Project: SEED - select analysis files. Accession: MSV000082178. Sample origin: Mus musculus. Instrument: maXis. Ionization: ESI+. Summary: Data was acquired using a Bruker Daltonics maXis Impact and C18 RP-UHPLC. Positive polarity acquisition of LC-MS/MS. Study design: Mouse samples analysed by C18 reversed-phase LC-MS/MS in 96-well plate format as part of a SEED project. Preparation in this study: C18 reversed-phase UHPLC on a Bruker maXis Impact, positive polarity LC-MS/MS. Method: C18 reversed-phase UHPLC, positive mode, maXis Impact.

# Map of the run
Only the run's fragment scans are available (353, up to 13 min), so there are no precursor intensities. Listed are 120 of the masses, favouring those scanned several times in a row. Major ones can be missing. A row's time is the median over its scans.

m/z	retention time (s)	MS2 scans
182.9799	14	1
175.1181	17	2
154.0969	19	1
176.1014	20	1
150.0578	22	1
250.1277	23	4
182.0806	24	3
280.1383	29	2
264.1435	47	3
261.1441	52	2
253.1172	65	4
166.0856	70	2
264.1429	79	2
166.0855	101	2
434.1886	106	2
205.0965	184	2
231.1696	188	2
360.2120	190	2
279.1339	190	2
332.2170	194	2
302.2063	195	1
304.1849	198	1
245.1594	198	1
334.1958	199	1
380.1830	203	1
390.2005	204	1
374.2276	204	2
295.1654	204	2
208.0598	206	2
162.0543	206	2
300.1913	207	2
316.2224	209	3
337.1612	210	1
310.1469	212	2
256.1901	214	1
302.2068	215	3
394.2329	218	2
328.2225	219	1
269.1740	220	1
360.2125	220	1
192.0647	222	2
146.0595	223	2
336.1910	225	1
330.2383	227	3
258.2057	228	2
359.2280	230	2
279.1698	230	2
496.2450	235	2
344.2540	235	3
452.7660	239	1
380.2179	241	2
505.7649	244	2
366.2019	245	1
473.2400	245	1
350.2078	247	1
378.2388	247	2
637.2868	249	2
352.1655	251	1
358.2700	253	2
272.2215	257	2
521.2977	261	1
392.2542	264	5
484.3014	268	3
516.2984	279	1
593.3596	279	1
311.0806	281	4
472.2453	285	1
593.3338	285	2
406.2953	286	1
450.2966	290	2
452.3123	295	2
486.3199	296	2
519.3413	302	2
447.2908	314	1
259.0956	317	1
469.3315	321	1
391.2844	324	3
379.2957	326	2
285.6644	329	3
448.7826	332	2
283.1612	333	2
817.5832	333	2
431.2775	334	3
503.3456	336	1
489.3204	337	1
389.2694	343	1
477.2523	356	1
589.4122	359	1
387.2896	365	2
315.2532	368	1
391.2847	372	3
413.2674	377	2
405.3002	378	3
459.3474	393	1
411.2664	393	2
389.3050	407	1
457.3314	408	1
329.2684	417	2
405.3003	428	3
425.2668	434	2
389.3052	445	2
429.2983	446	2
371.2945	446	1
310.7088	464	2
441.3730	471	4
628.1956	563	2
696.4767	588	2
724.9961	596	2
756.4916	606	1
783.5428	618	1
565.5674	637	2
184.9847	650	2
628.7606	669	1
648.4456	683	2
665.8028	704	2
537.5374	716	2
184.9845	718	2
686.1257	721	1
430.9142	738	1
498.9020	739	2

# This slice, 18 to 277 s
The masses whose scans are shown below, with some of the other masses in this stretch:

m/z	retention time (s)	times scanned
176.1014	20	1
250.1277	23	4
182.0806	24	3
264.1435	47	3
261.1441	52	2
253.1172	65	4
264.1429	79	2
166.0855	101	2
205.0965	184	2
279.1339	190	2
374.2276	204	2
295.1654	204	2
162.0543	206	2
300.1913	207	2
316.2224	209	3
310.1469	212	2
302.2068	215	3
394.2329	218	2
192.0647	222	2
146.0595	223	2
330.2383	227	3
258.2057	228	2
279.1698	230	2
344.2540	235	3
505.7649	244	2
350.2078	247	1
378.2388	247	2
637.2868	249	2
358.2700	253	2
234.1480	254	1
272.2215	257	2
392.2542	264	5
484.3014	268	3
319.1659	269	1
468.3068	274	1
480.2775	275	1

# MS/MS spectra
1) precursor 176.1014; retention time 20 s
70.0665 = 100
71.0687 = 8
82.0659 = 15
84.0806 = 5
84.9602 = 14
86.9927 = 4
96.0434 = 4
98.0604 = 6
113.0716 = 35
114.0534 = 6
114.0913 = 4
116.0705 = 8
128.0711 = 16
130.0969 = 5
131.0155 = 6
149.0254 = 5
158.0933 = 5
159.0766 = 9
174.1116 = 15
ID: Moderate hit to Citrulline, OC(=O)C(N)CCCNC(N)=O; C6H13N3O3 as [M+H]+. The formula is firmer than the structure. Compound class: Organic acids and derivatives > Carboxylic acids and derivatives.
Peaks:
  70.0665 C4H8N+
  96.0434 C5H6NO+
  113.0716 C5H9N2O+ loss of CH5NO2
  114.0534 C5H8NO2+ loss of CH6N2O
  116.0705 C5H10NO2+ loss of CH4N2O
  159.0766 C6H11N2O3+ loss of NH3

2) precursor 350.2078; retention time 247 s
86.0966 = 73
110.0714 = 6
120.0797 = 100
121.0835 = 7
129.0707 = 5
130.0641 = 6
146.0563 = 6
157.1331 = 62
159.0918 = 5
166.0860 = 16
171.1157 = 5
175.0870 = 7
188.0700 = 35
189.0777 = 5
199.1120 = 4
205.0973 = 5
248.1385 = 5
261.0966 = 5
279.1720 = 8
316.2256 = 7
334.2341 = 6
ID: [M+H]+ of C18H27N3O4; a weak lead is Ala-Leu-Phe, CC(C)CC(NC(=O)C(C)N)C(=O)NC(Cc1ccccc1)C(=O)O or something close to it.
Candidates for C18H27N3O4 [M+H]+, with the chance of each:
  Ala-Leu-Phe, CC(C)CC(NC(=O)C(C)N)C(=O)NC(Cc1ccccc1)C(=O)O 6%
  Ala-Ile-Phe, CCC(C)C(NC(=O)C(C)N)C(=O)NC(Cc1ccccc1)C(=O)O 5%
  Ala-Phe-Leu, CC(C)CC(NC(=O)C(Cc1ccccc1)NC(=O)C(C)N)C(=O)O 5%
  Leu-Ala-Phe, CC(C)CC(N)C(=O)NC(C)C(=O)NC(Cc1ccccc1)C(=O)O 4%
  something else 80%
Peaks:
  86.0966 C5H12N+
  110.0714 C5H8N3+
  120.0797 C8H10N+
  129.0707 C10H9+
  130.0641 C9H8N+
  146.0563 C4H8N3O3+
  157.1331 C8H17N2O+
  159.0918 C10H11N2+
  166.0860 C9H12NO2+
  171.1157 C13H15+
  175.0870 C10H11N2O+
  188.0700 C11H10NO2+
  199.1120 C14H15O+
  205.0973 C11H13N2O2+
  248.1385 C13H18N3O2+

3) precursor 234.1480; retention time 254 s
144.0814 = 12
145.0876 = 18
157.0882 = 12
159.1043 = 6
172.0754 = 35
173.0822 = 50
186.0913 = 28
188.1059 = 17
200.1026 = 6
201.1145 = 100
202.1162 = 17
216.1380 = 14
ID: Ion formula C14H20NO2+; adduct and structure open. This scan alone may not settle the call.
Peaks:
  144.0814 C10H10N+ loss of C4H10O2
  172.0754 C11H10NO+
  186.0913 C12H12NO+
  188.1059 C12H14NO+ loss of C2H6O
  216.1380 C14H18NO+ loss of H2O

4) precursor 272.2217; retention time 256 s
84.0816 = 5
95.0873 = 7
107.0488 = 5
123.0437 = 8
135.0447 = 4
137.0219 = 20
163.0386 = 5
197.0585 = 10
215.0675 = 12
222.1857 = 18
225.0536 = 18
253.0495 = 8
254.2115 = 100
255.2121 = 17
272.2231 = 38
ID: Best ion formula, uncertain: C15H30NO3+.
Candidates for C15H29NO3 [M+H]+, with the chance of each:
  COC(=O)CCCCCCCC1CCC(O)C(C)N1 50%
  something else 50%
Peaks:
  84.0816 C5H10N+
  107.0488 C7H7O+
  123.0437 C7H7O2+
  222.1857 C14H24NO+
  254.2115 C15H28NO2+ loss of H2O
  272.2231 C15H30NO3+ (precursor)

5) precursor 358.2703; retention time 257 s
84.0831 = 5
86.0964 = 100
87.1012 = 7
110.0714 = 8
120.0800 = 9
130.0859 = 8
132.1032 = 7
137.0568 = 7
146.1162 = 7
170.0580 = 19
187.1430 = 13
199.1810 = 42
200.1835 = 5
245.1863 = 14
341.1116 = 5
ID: Ion C18H36N3O4+, likely [M+H]+ of C18H35N3O4; structure open.
Candidates for C18H35N3O4 [M+H]+, with the chance of each:
  Leu-leu-leu, CC(C)CC(N)C(=O)NC(CC(C)C)C(=O)NC(CC(C)C)C(=O)O 15%
  Ile-Ile-Ile, CCC(C)C(N)C(=O)NC(C(=O)NC(C(=O)O)C(C)CC)C(C)CC 4%
  something else 81%
Peaks:
  86.0964 C5H12N+
  110.0714 C5H8N3+
  120.0800 C8H10N+
  130.0859 C6H12NO2+
  137.0568 C3H9N2O4+
  146.1162 C7H16NO2+
  170.0580 C11H8NO+
  187.1430 C9H19N2O2+
  199.1810 C11H23N2O+
  245.1863 C12H25N2O3+

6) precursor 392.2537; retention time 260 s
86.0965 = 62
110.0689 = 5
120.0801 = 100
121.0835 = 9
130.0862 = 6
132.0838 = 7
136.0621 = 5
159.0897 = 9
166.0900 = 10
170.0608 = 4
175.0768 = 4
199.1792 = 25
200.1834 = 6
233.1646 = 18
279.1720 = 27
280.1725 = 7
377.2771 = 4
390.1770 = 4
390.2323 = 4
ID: Ion C21H34N3O4+, likely [M+H]+ of C21H33N3O4; structure open. Likely class: Polypeptides.
Candidates for C21H33N3O4 [M+H]+, with the chance of each:
  Leu-Leu-Phe, CC(C)CC(N)C(=O)NC(CC(C)C)C(=O)NC(Cc1ccccc1)C(=O)O 14%
  Ile-Leu-Phe, CCC(C)C(N)C(=O)NC(CC(C)C)C(=O)NC(Cc1ccccc1)C(=O)O 5%
  Ile-Ile-Phe, CCC(C)C(N)C(=O)NC(C(=O)NC(Cc1ccccc1)C(=O)O)C(C)CC 4%
  Leu-Ile-Phe, CCC(C)C(NC(=O)C(N)CC(C)C)C(=O)NC(Cc1ccccc1)C(=O)O 3%
  something else 74%
Peaks:
  86.0965 C5H12N+
  120.0801 C8H10N+
  130.0862 C6H12NO2+
  170.0608 C11H8NO+
  199.1792 C11H23N2O+
  233.1646 C14H21N2O+

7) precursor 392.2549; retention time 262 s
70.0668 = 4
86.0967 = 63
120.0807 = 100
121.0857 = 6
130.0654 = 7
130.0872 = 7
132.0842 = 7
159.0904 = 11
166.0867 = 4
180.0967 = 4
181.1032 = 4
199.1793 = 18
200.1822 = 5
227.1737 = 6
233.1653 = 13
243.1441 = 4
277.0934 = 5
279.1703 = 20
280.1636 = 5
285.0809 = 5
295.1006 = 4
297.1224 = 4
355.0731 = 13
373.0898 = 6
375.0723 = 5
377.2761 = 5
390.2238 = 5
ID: Ion C21H34N3O4+, likely [M+H]+ of C21H33N3O4; structure open.
Candidates for C21H33N3O4 [M+H]+, with the chance of each:
  Leu-Leu-Phe, CC(C)CC(N)C(=O)NC(CC(C)C)C(=O)NC(Cc1ccccc1)C(=O)O 23%
  Ile-Leu-Phe, CCC(C)C(N)C(=O)NC(CC(C)C)C(=O)NC(Cc1ccccc1)C(=O)O 4%
  Leu-Ile-Phe, CCC(C)C(NC(=O)C(N)CC(C)C)C(=O)NC(Cc1ccccc1)C(=O)O 3%
  something else 70%
Peaks:
  86.0967 C5H12N+
  120.0807 C8H10N+
  130.0654 C9H8N+
  130.0872 C6H12NO2+
  159.0904 C10H11N2+
  166.0867 C9H12NO2+
  180.0967 C5H14N3O4+
  199.1793 C11H23N2O+
  227.1737 C12H23N2O2+
  233.1653 C14H21N2O+
  279.1703 C15H23N2O3+
  280.1636 C14H22N3O3+

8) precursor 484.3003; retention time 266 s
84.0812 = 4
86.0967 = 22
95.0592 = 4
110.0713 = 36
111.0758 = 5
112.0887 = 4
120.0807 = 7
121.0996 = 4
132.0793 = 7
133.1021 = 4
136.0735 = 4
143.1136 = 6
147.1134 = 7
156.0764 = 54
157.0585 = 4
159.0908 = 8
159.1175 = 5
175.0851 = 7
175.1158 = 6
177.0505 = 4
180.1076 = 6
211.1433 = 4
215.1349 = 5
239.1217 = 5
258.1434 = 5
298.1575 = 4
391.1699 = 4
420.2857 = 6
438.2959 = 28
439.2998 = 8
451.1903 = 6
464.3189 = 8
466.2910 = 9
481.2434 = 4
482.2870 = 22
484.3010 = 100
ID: Mass differences fit H2O to 466.2910, CH2O2 to 438.2959, CH2O2 + H2O to 420.2857. Fragments with one fitting formula: 120.0807 C8H10N+, 86.0967 C5H12N+, 84.0812 C5H10N+. Possible markers: 86.0967 (leucine or isoleucine immonium). Formula candidates: C28H42N3O2S+, score 0.15.

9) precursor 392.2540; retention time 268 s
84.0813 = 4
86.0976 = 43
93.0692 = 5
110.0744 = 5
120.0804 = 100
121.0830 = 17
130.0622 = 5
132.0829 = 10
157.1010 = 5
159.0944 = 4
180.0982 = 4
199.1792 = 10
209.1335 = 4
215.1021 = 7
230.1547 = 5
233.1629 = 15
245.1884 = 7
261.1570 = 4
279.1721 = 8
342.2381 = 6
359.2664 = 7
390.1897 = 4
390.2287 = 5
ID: [M+H]+ of C21H33N3O4; a weak lead is Phe-Leu-Ile, CCC(C)C(NC(=O)C(CC(C)C)NC(=O)C(N)Cc1ccccc1)C(=O)O or something close to it. Likely class: Polypeptides.
Peaks:
  84.0813 C5H10N+
  86.0976 C5H12N+
  93.0692 C7H9+
  120.0804 C8H10N+
  157.1010 C12H13+
  180.0982 C5H14N3O4+
  199.1792 C11H23N2O+
  209.1335 C16H17+
  215.1021 C9H15N2O4+
  230.1547 C15H20NO+
  233.1629 C14H21N2O+
  245.1884 C17H25O+
  261.1570 C15H21N2O2+
  342.2381 C17H32N3O4+ loss of C4H2

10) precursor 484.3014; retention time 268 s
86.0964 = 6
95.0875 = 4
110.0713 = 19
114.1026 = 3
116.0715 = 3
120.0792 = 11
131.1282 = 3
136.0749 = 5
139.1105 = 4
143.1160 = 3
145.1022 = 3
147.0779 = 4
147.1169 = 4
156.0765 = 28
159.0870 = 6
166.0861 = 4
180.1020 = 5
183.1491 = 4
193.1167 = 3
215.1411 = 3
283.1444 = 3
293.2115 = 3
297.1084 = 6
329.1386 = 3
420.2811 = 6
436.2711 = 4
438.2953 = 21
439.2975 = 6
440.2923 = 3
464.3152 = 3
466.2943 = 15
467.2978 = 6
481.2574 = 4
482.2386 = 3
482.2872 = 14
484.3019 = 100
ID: Mass differences fit CH2O2 to 438.2953. Formula candidates: C24H42N3O7+, score 0.62. If right, neutral C24H41N3O7, [M+H]+. Under C24H42N3O7+: peaks explained: 466.2943 C24H40N3O6+, 438.2953 C23H40N3O5+, 297.1084 C13H17N2O6+, 293.2115 C18H29O3+, 193.1167 C7H17N2O4+, 183.1491 C10H19N2O+, 180.1020 C10H14NO2+, 166.0861 C9H12NO2+, 156.0765 C6H10N3O2+, 147.1169 C11H15+, 145.1022 C11H13+, 143.1160 C7H15N2O+, 139.1105 C9H15O+, 136.0749 C8H10NO+, 120.0792 C8H10N+, 116.0715 C5H10NO2+, 114.1026 C5H12N3+, 110.0713 C5H8N3+, 86.0964 C5H12N+.

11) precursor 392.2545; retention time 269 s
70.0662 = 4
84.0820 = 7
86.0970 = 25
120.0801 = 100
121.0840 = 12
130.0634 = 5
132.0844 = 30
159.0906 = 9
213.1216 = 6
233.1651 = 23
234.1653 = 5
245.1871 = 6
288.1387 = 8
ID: [M+H]+ of C21H33N3O4; a weak lead is Phe-Ile-Leu, CCC(C)C(NC(=O)C(N)Cc1ccccc1)C(=O)NC(CC(C)C)C(=O)O or something close to it. Likely class: Polypeptides.
Peaks:
  70.0662 C4H8N+
  84.0820 C5H10N+
  86.0970 C5H12N+
  120.0801 C8H10N+
  130.0634 C9H8N+
  159.0906 C10H11N2+
  213.1216 C10H17N2O3+
  233.1651 C14H21N2O+

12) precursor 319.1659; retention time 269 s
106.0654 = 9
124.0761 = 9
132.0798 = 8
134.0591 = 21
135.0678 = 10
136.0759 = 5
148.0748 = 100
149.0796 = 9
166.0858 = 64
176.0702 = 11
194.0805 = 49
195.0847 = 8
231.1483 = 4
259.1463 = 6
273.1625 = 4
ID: Ion C17H23N2O4+, likely [M+H]+ of C17H22N2O4; structure open.
Peaks:
  106.0654 C7H8N+
  124.0761 C7H10NO+
  132.0798 C9H10N+
  134.0591 C8H8NO+
  136.0759 C8H10NO+
  148.0748 C9H10NO+
  166.0858 C9H12NO2+
  176.0702 C10H10NO2+
  194.0805 C10H12NO3+
  231.1483 C14H19N2O+ loss of C3H4O3

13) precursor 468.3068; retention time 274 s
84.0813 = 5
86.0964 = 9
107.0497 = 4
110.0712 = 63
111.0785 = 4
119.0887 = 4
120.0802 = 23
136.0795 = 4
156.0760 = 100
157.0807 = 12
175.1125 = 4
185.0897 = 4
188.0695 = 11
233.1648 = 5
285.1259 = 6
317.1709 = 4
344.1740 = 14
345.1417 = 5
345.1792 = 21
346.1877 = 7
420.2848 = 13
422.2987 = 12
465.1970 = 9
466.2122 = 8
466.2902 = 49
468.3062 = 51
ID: Best ion formula, uncertain: C24H42N3O6+.
Peaks:
  84.0813 C5H10N+
  86.0964 C5H12N+
  107.0497 C7H7O+
  110.0712 C5H8N3+
  120.0802 C8H10N+
  156.0760 C6H10N3O2+
  175.1125 C12H15O+
  188.0695 C11H10NO2+
  233.1648 C14H21N2O+
  317.1709 C14H25N2O6+
  420.2848 C23H38N3O4+ loss of CH4O2
  422.2987 C23H40N3O4+ loss of CH2O2
  468.3062 C24H42N3O6+ (precursor)

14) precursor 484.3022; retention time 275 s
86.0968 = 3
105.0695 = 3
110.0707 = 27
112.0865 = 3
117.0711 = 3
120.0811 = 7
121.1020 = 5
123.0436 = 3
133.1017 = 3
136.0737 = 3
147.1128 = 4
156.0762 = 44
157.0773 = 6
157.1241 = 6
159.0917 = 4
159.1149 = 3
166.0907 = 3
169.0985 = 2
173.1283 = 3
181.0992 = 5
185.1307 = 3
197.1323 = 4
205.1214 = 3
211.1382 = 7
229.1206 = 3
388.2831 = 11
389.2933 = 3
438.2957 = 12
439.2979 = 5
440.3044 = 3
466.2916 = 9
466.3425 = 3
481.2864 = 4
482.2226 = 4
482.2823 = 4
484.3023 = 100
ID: Mass differences fit H2O to 466.2916, CH2O2 to 438.2957. Fragments with one fitting formula: 133.1017 C10H13+, 121.1020 C9H13+, 120.0811 C8H10N+, 86.0968 C5H12N+. Possible markers: 120.0811 (phenylalanine immonium).

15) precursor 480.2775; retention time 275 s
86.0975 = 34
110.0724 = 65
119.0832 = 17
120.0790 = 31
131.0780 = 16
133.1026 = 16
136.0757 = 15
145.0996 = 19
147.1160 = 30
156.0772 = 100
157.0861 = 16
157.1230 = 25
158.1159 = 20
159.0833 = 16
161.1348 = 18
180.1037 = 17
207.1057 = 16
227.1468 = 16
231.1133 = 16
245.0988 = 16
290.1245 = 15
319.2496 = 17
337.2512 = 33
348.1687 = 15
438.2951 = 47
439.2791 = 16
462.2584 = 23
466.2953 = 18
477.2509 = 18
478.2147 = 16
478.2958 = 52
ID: Fragments with one fitting formula: 157.1230 C9H17O2+, 86.0975 C5H12N+. Possible markers: 86.0975 (leucine or isoleucine immonium).

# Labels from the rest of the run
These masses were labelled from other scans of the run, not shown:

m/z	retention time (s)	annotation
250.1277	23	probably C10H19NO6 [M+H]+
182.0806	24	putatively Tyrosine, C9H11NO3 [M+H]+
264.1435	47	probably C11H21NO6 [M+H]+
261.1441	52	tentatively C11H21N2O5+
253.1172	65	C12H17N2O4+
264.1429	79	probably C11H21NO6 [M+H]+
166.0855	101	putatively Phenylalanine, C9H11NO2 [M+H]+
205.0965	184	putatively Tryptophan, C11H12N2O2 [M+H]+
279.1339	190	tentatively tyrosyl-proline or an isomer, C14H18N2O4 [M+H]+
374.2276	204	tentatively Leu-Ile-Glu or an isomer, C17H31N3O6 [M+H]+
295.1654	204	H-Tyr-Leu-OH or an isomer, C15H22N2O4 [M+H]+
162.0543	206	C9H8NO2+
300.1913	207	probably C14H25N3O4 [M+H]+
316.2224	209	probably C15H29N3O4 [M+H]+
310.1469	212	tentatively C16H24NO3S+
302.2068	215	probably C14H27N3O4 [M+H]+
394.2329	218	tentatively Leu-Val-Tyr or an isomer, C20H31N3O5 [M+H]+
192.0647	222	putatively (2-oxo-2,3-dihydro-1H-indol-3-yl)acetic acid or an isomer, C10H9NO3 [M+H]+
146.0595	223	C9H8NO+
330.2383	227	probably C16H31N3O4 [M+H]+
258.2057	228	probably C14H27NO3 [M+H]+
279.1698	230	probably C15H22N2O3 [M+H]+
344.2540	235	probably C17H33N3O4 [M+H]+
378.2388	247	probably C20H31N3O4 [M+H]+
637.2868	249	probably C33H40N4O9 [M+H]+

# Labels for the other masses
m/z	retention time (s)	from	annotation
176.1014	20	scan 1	tentatively Citrulline or an isomer, C6H13N3O3 [M+H]+
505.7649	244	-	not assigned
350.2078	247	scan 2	tentatively Ala-Leu-Phe or an isomer, C18H27N3O4 [M+H]+
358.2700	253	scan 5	probably C18H35N3O4 [M+H]+
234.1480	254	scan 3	probably C14H20NO2+
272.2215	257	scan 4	tentatively C15H30NO3+
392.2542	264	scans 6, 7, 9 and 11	tentatively Phe-Leu-Ile or an isomer, C21H33N3O4 [M+H]+
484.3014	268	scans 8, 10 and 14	not assigned
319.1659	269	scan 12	probably C17H22N2O4 [M+H]+
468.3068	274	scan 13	tentatively C24H42N3O6+
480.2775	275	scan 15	not assigned